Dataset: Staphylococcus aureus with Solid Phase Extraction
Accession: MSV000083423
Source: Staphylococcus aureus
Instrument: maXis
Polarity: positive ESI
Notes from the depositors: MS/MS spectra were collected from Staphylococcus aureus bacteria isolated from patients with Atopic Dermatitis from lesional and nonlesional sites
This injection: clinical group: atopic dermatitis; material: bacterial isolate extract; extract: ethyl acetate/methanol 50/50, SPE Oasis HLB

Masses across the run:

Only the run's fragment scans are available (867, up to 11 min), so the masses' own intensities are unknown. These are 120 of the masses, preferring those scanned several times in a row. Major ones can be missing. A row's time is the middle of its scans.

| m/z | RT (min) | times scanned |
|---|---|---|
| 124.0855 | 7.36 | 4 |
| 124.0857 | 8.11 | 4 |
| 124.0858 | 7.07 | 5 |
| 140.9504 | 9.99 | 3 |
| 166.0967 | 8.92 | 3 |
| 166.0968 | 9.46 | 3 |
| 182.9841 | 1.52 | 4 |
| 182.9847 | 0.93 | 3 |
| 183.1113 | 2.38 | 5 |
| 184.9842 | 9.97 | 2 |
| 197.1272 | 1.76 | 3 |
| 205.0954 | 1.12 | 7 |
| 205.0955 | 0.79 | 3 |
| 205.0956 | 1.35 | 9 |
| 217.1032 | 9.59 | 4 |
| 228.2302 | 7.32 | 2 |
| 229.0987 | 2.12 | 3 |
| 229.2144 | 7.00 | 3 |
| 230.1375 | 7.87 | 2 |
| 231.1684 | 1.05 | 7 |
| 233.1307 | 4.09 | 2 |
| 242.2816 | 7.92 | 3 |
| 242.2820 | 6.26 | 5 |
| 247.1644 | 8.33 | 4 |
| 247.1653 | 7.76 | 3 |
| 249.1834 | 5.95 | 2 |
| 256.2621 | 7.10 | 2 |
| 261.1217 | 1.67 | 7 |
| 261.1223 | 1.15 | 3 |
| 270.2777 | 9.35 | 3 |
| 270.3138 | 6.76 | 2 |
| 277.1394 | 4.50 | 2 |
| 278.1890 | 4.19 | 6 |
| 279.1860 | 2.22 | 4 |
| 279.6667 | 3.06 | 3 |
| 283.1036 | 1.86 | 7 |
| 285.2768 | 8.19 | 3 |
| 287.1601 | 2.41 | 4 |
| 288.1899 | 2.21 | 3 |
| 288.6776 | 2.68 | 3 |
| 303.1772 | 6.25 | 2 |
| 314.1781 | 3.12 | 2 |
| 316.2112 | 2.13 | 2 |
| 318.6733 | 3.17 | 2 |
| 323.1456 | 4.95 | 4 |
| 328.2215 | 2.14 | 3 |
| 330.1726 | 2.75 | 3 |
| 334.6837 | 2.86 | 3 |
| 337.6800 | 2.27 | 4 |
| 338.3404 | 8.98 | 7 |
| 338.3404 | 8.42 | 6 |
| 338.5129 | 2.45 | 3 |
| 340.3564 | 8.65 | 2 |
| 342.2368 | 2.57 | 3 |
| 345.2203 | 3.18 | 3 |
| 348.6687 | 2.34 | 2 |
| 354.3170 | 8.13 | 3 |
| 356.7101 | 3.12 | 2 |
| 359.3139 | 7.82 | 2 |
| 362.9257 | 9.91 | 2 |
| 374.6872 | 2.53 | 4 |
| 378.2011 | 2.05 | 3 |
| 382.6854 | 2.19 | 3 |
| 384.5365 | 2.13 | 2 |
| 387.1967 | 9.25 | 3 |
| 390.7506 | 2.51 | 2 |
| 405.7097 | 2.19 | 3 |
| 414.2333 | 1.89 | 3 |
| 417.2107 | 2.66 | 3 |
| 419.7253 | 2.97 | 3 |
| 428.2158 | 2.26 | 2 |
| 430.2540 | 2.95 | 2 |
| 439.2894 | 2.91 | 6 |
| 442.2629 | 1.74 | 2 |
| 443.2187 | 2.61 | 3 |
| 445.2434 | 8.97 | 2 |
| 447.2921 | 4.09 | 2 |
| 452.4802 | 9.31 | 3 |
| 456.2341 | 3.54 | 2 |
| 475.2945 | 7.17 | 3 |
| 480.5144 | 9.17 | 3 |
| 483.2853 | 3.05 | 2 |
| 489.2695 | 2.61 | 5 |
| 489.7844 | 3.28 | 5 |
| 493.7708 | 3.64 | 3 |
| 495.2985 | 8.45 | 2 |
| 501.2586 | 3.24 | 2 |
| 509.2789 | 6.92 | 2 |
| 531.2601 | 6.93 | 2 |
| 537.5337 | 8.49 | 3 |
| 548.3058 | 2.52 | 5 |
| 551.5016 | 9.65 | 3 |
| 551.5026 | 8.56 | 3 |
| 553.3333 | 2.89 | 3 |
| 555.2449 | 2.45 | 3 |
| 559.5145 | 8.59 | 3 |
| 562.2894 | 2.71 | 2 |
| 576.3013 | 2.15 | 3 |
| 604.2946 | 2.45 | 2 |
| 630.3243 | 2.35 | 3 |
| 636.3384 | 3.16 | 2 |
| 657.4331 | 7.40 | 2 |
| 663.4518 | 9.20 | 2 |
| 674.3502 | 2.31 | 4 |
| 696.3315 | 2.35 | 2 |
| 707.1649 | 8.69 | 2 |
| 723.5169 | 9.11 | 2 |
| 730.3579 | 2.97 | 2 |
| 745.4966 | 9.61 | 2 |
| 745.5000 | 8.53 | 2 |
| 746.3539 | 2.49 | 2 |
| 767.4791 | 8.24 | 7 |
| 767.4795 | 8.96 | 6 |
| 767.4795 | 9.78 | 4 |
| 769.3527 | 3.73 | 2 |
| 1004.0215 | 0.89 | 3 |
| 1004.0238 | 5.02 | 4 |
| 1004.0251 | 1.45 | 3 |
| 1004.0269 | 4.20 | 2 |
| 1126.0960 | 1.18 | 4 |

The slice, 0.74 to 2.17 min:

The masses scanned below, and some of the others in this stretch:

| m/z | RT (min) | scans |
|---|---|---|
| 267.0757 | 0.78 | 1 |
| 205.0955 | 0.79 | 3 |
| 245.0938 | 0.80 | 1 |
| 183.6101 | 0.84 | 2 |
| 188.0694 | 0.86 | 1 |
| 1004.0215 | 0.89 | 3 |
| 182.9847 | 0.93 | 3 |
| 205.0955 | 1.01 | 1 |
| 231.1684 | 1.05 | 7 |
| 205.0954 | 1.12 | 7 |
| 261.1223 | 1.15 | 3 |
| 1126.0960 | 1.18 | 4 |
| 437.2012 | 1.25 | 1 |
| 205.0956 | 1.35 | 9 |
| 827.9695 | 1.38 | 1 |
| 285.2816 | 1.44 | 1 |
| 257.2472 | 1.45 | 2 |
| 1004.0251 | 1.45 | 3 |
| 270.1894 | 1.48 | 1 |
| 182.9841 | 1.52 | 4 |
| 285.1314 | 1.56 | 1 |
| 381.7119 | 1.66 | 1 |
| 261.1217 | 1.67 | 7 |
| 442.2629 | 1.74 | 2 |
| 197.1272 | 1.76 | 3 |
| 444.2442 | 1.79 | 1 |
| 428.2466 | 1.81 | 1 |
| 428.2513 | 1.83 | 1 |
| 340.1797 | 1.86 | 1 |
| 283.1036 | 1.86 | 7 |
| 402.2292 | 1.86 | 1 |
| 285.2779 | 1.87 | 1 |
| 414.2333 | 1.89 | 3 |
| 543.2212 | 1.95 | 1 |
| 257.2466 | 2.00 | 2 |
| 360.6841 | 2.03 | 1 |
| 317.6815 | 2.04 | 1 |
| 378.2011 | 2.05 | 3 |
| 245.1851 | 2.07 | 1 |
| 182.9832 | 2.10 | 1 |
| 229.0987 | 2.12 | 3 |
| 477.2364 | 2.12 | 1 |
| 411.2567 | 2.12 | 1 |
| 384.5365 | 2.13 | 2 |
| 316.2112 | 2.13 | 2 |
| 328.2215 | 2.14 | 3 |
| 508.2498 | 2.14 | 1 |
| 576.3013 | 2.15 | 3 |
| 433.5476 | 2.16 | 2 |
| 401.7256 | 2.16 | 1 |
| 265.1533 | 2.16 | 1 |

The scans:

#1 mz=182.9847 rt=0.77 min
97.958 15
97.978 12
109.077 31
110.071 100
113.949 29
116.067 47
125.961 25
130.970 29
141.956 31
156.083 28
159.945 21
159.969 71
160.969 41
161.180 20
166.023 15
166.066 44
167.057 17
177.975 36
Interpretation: Likely inorganic or metal-containing ion. A better scan would help confirm this.

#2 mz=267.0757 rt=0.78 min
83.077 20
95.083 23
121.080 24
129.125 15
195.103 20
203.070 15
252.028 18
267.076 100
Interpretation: Composition C10H16N2NaO3S+; not identified further. This ion alone may not settle the call.

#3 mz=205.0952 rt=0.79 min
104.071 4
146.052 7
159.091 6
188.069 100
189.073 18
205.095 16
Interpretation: [M+H]+ of C11H12N2O2, probably Tryptophan, NC(Cc1c[nH]c2ccccc12)C(=O)O. Likely class: Indoles and derivatives.
Peaks:
  205.095 precursor
  188.069 C11H10NO2+
  159.091 C10H11N2+ tryptophan immonium
Candidates for C11H12N2O2 [M+H]+, with the chance of each:
  76% Tryptophan, NC(Cc1c[nH]c2ccccc12)C(=O)O
  24% not listed

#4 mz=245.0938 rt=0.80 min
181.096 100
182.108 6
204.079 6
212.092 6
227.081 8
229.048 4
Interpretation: Likely formula C10H16N2O3S ([M+H]+, ion C10H17N2O3S+). A better scan would help confirm this.
Peaks:
  181.096 C9H13N2O2+

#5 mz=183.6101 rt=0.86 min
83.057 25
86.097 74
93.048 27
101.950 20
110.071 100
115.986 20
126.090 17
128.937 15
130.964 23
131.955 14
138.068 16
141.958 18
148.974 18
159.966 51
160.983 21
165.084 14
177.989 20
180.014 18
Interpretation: Likely inorganic or metal-containing ion. A better scan would help confirm this.

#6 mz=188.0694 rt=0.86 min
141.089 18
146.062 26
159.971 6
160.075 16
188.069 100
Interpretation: Comes out with scan 3, and the two masses fit one molecule, C11H12N2O2, as [M+H]+ there and [M+H-NH3]+ here. The ion is then C11H10NO2+.

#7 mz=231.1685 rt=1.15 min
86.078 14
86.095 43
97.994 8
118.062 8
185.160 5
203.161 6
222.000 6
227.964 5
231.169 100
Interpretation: Likely formula C11H22N2O3 ([M+H]+, ion C11H23N2O3+).
Peaks:
  231.169 precursor
  86.095 C5H12N+
Candidates for C11H22N2O3 [M+H]+, with the chance of each:
  17% H-Ile-Val-OH, CCC(C)C(N)C(=O)NC(C(=O)O)C(C)C
  8% Leucylvaline, CC(C)CC(N)C(=O)NC(C(=O)O)C(C)C
  75% not listed

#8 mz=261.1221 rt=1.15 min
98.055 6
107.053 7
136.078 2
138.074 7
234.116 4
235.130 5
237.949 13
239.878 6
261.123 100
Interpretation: Composition C14H17N2O3+; not identified further. A better scan would help confirm this.

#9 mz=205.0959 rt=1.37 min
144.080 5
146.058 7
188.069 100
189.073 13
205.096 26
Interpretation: [M+H]+ of C11H12N2O2, probably Tryptophan, NC(Cc1c[nH]c2ccccc12)C(=O)O.
Peaks:
  205.096 precursor
  188.069 C11H10NO2+
  146.058 C9H8NO+
  144.080 C10H10N+
Candidates for C11H12N2O2 [M+H]+, with the chance of each:
  83% Tryptophan, NC(Cc1c[nH]c2ccccc12)C(=O)O
  17% not listed

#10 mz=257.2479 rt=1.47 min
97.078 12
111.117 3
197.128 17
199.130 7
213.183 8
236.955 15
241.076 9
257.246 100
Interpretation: Best ion formula, uncertain: C16H33O2+. A better scan would help confirm this.

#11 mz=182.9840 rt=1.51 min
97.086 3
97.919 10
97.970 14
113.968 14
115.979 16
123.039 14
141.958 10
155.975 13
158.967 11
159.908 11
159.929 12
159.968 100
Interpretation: Likely inorganic or metal-containing ion. A better scan would help confirm this.

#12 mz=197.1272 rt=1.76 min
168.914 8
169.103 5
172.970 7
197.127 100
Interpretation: Best ion formula, uncertain: C10H17N2O2+. A better scan would help confirm this.

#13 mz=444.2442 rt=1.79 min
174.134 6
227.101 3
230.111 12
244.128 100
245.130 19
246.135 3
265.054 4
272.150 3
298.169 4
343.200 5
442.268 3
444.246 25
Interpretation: Likely formula C19H33N5O7 ([M+H]+, ion C19H34N5O7+).
Peaks:
  444.246 precursor
  298.169 C9H24N5O6+
  244.128 C10H18N3O4+
  174.134 C6H16N5O+
Candidates for C19H33N5O7 [M+H]+, with the chance of each:
  9% CCC(C)C(NC(=O)C(N)CO)C(=O)N1CCCC1C(=O)NC(CCC(N)=O)C(=O)O (in silico)
  6% CC(C)CC(NC(=O)C(N)CO)C(=O)N1CCCC1C(=O)NC(CCC(N)=O)C(=O)O (in silico)
  85% not listed

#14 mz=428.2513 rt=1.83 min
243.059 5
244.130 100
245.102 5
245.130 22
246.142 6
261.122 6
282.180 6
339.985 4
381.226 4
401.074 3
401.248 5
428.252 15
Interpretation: Likely formula C19H33N5O6 ([M+H]+, ion C19H34N5O6+). Likely class: Polypeptides. A better scan would help confirm this.
Peaks:
  428.252 precursor
  282.180 C14H24N3O3+
  246.142 C10H20N3O4+
  245.102 C11H17O6+
  244.130 C10H18N3O4+
  243.059 C9H11N2O6+
Candidates for C19H33N5O6 [M+H]+, with the chance of each:
  13% CCC(C)C(NC(=O)C(C)N)C(=O)N1CCCC1C(=O)NC(CCC(N)=O)C(=O)O (in silico)
  8% CC(C)CC(NC(=O)C(C)N)C(=O)N1CCCC1C(=O)NC(CCC(N)=O)C(=O)O (in silico)
  79% not listed

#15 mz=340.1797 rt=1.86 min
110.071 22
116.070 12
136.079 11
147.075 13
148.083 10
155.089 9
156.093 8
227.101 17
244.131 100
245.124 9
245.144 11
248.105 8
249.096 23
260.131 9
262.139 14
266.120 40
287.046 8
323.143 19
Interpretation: [M+H]+ of C18H21N5O2; best candidate, uncertain: Alogliptin, Cn1c(=O)cc(N2CCCC(N)C2)n(Cc2ccccc2C#N)c1=O. A better scan would help confirm this.
Peaks:
  244.131 C15H18NO2+
  116.070 C5H10NO2+
  110.071 C5H8N3+
Candidates for C18H21N5O2 [M+H]+, with the chance of each:
  51% Alogliptin, Cn1c(=O)cc(N2CCCC(N)C2)n(Cc2ccccc2C#N)c1=O
  49% not listed

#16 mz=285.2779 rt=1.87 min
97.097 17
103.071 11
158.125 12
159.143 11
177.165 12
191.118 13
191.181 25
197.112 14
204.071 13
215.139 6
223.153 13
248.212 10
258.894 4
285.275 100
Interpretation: Best ion formula, uncertain: C18H37O2+. A better scan would help confirm this. Much of the strong signal is not assigned to this ion.

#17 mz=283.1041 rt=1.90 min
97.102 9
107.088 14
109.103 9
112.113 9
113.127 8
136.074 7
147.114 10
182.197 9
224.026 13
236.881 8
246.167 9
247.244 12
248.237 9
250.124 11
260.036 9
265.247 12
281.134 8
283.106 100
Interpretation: Composition C14H16N2NaO3+; not identified further. This ion alone may not settle the call.

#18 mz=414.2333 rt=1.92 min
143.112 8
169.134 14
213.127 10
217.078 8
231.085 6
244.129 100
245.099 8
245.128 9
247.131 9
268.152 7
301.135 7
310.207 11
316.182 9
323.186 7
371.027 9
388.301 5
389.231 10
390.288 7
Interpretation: Likely formula C18H31N5O6 ([M+H]+, ion C18H32N5O6+). A better scan would help confirm this.
Peaks:
  310.207 C11H28N5O5+
  301.135 C13H21N2O6+
  247.131 C15H19O3+
  245.099 C11H17O6+
  244.129 C10H18N3O4+
  231.085 C10H15O6+
  213.127 C15H17O+
  169.134 C9H17N2O+
Candidates for C18H31N5O6 [M+H]+, with the chance of each:
  12% CCC(C)C(NC(=O)CN)C(=O)N1CCCC1C(=O)NC(CCC(N)=O)C(=O)O (in silico)
  5% CC(C)CC(NC(=O)CN)C(=O)N1CCCC1C(=O)NC(CCC(N)=O)C(=O)O (in silico)
  83% not listed

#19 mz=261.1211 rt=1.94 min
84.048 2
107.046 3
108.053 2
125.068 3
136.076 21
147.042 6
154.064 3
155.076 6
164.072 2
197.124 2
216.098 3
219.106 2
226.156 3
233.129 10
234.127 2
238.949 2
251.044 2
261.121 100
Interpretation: [M+H]+ of C14H16N2O3; a weak lead is cyclo(tyrosyl-prolyl), O=C1NC(Cc2ccc(O)cc2)C(=O)N2CCCC12 or something close to it. Likely class: Carboxylic acids and derivatives. A better scan would help confirm this.
Peaks:
  261.121 precursor
  233.129 C13H17N2O2+
  164.072 C9H10NO2+
  154.064 C11H8N+
  136.076 C8H10NO+
  107.046 C2H7N2O3+

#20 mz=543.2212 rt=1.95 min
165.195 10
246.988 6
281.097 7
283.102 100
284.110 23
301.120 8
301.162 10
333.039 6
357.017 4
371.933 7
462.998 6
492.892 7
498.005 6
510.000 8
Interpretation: Composition C28H32N4NaO6+; not identified further. A better scan would help confirm this.

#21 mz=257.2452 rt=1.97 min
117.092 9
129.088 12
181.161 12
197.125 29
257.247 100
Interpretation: Best ion formula, uncertain: C16H33O2+. A better scan would help confirm this.

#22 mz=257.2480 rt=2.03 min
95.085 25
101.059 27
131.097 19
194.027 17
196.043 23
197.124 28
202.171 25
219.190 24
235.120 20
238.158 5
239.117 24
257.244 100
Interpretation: Best ion formula, uncertain: C16H33O2+. A better scan would help confirm this.

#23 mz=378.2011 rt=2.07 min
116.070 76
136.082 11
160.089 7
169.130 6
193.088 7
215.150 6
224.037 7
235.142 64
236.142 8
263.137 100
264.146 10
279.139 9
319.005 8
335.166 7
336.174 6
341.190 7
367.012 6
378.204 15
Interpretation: Best ion formula, uncertain: C19H28N3O5+. Likely class: Carboxylic acids and derivatives.
Peaks:
  378.204 precursor
  263.137 C14H19N2O3+
  236.142 C17H18N+
  235.142 C13H19N2O2+
  116.070 C5H10NO2+
Candidates for C19H27N3O5 [M+H]+, with the chance of each:
  20% Val-Tyr-Pro, CC(C)C(N)C(=O)NC(Cc1ccc(O)cc1)C(=O)N1CCCC1C(=O)O
  7% Tyr-Val-Pro, CC(C)C(NC(=O)C(N)Cc1ccc(O)cc1)C(=O)N1CCCC1C(=O)O
  3% CC(CO)C(N)C(=O)NC(Cc1ccccc1)C(=O)N1CCCC1C(=O)O (in silico)
  70% not listed

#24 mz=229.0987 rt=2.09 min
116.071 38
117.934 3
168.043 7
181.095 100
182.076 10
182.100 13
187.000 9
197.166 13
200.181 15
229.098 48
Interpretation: Likely formula C10H16N2O2S ([M+H]+, ion C10H17N2O2S+).
Peaks:
  229.098 precursor
  181.095 C9H13N2O2+
  116.071 C5H10NO2+
Candidates for C10H16N2O2S [M+H]+, with the chance of each:
  46% cyclo(methionylpropyl), CSCCC1NC(=O)C2CCCN2C1=O
  54% not listed

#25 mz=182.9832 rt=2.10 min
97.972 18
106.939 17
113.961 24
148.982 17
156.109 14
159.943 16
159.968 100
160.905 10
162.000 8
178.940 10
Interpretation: Likely inorganic or metal-containing ion.

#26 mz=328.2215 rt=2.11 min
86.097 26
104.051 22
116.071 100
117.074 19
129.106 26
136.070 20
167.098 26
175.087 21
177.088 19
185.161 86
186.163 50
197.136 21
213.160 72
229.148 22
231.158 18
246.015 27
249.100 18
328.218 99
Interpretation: Best ion formula, uncertain: C16H30N3O4+. A better scan would help confirm this.

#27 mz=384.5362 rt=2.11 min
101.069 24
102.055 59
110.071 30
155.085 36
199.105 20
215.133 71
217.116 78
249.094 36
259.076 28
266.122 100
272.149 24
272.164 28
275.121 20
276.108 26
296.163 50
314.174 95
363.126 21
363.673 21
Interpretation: Low-mass fragments fit 102.055 C4H8NO2+, 101.069 C4H9N2O+.

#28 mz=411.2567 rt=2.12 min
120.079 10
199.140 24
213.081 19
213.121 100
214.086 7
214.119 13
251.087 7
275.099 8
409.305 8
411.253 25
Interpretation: [M+H]+ of C20H34N4O5; a weak lead is CC(C)C(N)C(=O)NC(C(=O)N1CCCC1C(=O)N1CCCC1C(=O)O)C(C)C or something close to it. Likely class: Polypeptides. A better scan would help confirm this.
Peaks:
  214.119 C9H16N3O3+
  120.079 C8H10N+

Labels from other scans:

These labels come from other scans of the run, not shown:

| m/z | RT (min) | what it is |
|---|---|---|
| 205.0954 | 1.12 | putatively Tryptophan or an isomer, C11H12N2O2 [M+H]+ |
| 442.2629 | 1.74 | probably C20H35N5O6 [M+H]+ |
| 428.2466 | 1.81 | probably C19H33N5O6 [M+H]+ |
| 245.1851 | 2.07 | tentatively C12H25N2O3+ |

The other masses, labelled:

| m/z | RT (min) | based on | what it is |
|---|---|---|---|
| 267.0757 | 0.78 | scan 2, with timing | probably [M+Na]+ of the molecule that gives 245.0938 (C10H16N2O3S) |
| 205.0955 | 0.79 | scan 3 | likely Tryptophan, C11H12N2O2 [M+H]+ |
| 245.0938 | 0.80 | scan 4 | probably C10H16N2O3S [M+H]+ |
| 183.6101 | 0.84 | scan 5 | probably an inorganic or metal-containing ion |
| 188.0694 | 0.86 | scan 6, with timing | probably [M+H-NH3]+ of the molecule that gives 205.0955 (likely Tryptophan) |
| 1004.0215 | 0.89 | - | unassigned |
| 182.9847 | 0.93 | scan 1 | probably an inorganic or metal-containing ion |
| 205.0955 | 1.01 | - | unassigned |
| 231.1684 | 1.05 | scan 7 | probably C11H22N2O3 [M+H]+ |
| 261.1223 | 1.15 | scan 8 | probably C14H17N2O3+ |
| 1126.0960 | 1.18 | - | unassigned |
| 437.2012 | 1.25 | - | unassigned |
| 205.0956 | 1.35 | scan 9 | likely Tryptophan, C11H12N2O2 [M+H]+ |
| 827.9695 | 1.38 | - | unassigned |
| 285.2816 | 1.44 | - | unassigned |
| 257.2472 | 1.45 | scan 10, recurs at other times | tentatively C16H33O2+ (perhaps background, or a peak's tail) |
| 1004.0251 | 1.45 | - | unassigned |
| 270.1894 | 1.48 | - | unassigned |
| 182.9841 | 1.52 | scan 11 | probably an inorganic or metal-containing ion |
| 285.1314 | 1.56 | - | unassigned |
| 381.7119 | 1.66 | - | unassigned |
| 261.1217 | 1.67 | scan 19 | tentatively cyclo(tyrosyl-prolyl) or an isomer, C14H16N2O3 [M+H]+ |
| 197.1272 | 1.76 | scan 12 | tentatively C10H17N2O2+ |
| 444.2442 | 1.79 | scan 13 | probably C19H33N5O7 [M+H]+ |
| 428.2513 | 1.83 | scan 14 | probably C19H33N5O6 [M+H]+ |
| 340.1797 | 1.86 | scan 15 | tentatively Alogliptin, C18H21N5O2 [M+H]+ |
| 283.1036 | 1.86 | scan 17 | probably C14H16N2NaO3+ |
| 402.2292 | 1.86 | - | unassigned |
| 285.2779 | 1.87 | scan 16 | tentatively C18H37O2+ (the spectrum may be mixed) |
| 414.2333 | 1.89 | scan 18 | probably C18H31N5O6 [M+H]+ |
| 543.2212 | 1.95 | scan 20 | probably C28H32N4NaO6+ |
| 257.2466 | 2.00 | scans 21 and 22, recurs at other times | tentatively C16H33O2+ (perhaps background, or a peak's tail) |
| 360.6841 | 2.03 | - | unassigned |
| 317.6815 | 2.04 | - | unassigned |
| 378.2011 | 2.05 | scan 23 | tentatively C19H28N3O5+ |
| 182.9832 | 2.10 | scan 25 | probably an inorganic or metal-containing ion |
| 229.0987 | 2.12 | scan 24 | probably C10H16N2O2S [M+H]+ |
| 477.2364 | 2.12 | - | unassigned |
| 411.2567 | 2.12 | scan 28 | tentatively CC(C)C(N)C(=O)NC(C(=O)N1CCCC1C(=O)N1CCCC1C(=O)O)C(C)C or an isomer, C20H34N4O5 [M+H]+ |
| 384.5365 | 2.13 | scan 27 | unassigned |
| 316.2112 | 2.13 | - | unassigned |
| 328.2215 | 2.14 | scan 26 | tentatively C16H30N3O4+ |
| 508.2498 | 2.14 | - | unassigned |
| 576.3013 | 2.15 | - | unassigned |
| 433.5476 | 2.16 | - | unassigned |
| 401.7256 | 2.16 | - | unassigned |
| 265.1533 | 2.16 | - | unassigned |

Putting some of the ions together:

- At 0.79 min, 2 masses probably come from one molecule, likely Tryptophan (C11H12N2O2): 205.0955 [M+H]+ and 188.0694 [M+H-NH3]+.
- At 0.80 min, 2 masses probably come from one molecule, C10H16N2O3S: 245.0938 [M+H]+ and 267.0757 [M+Na]+.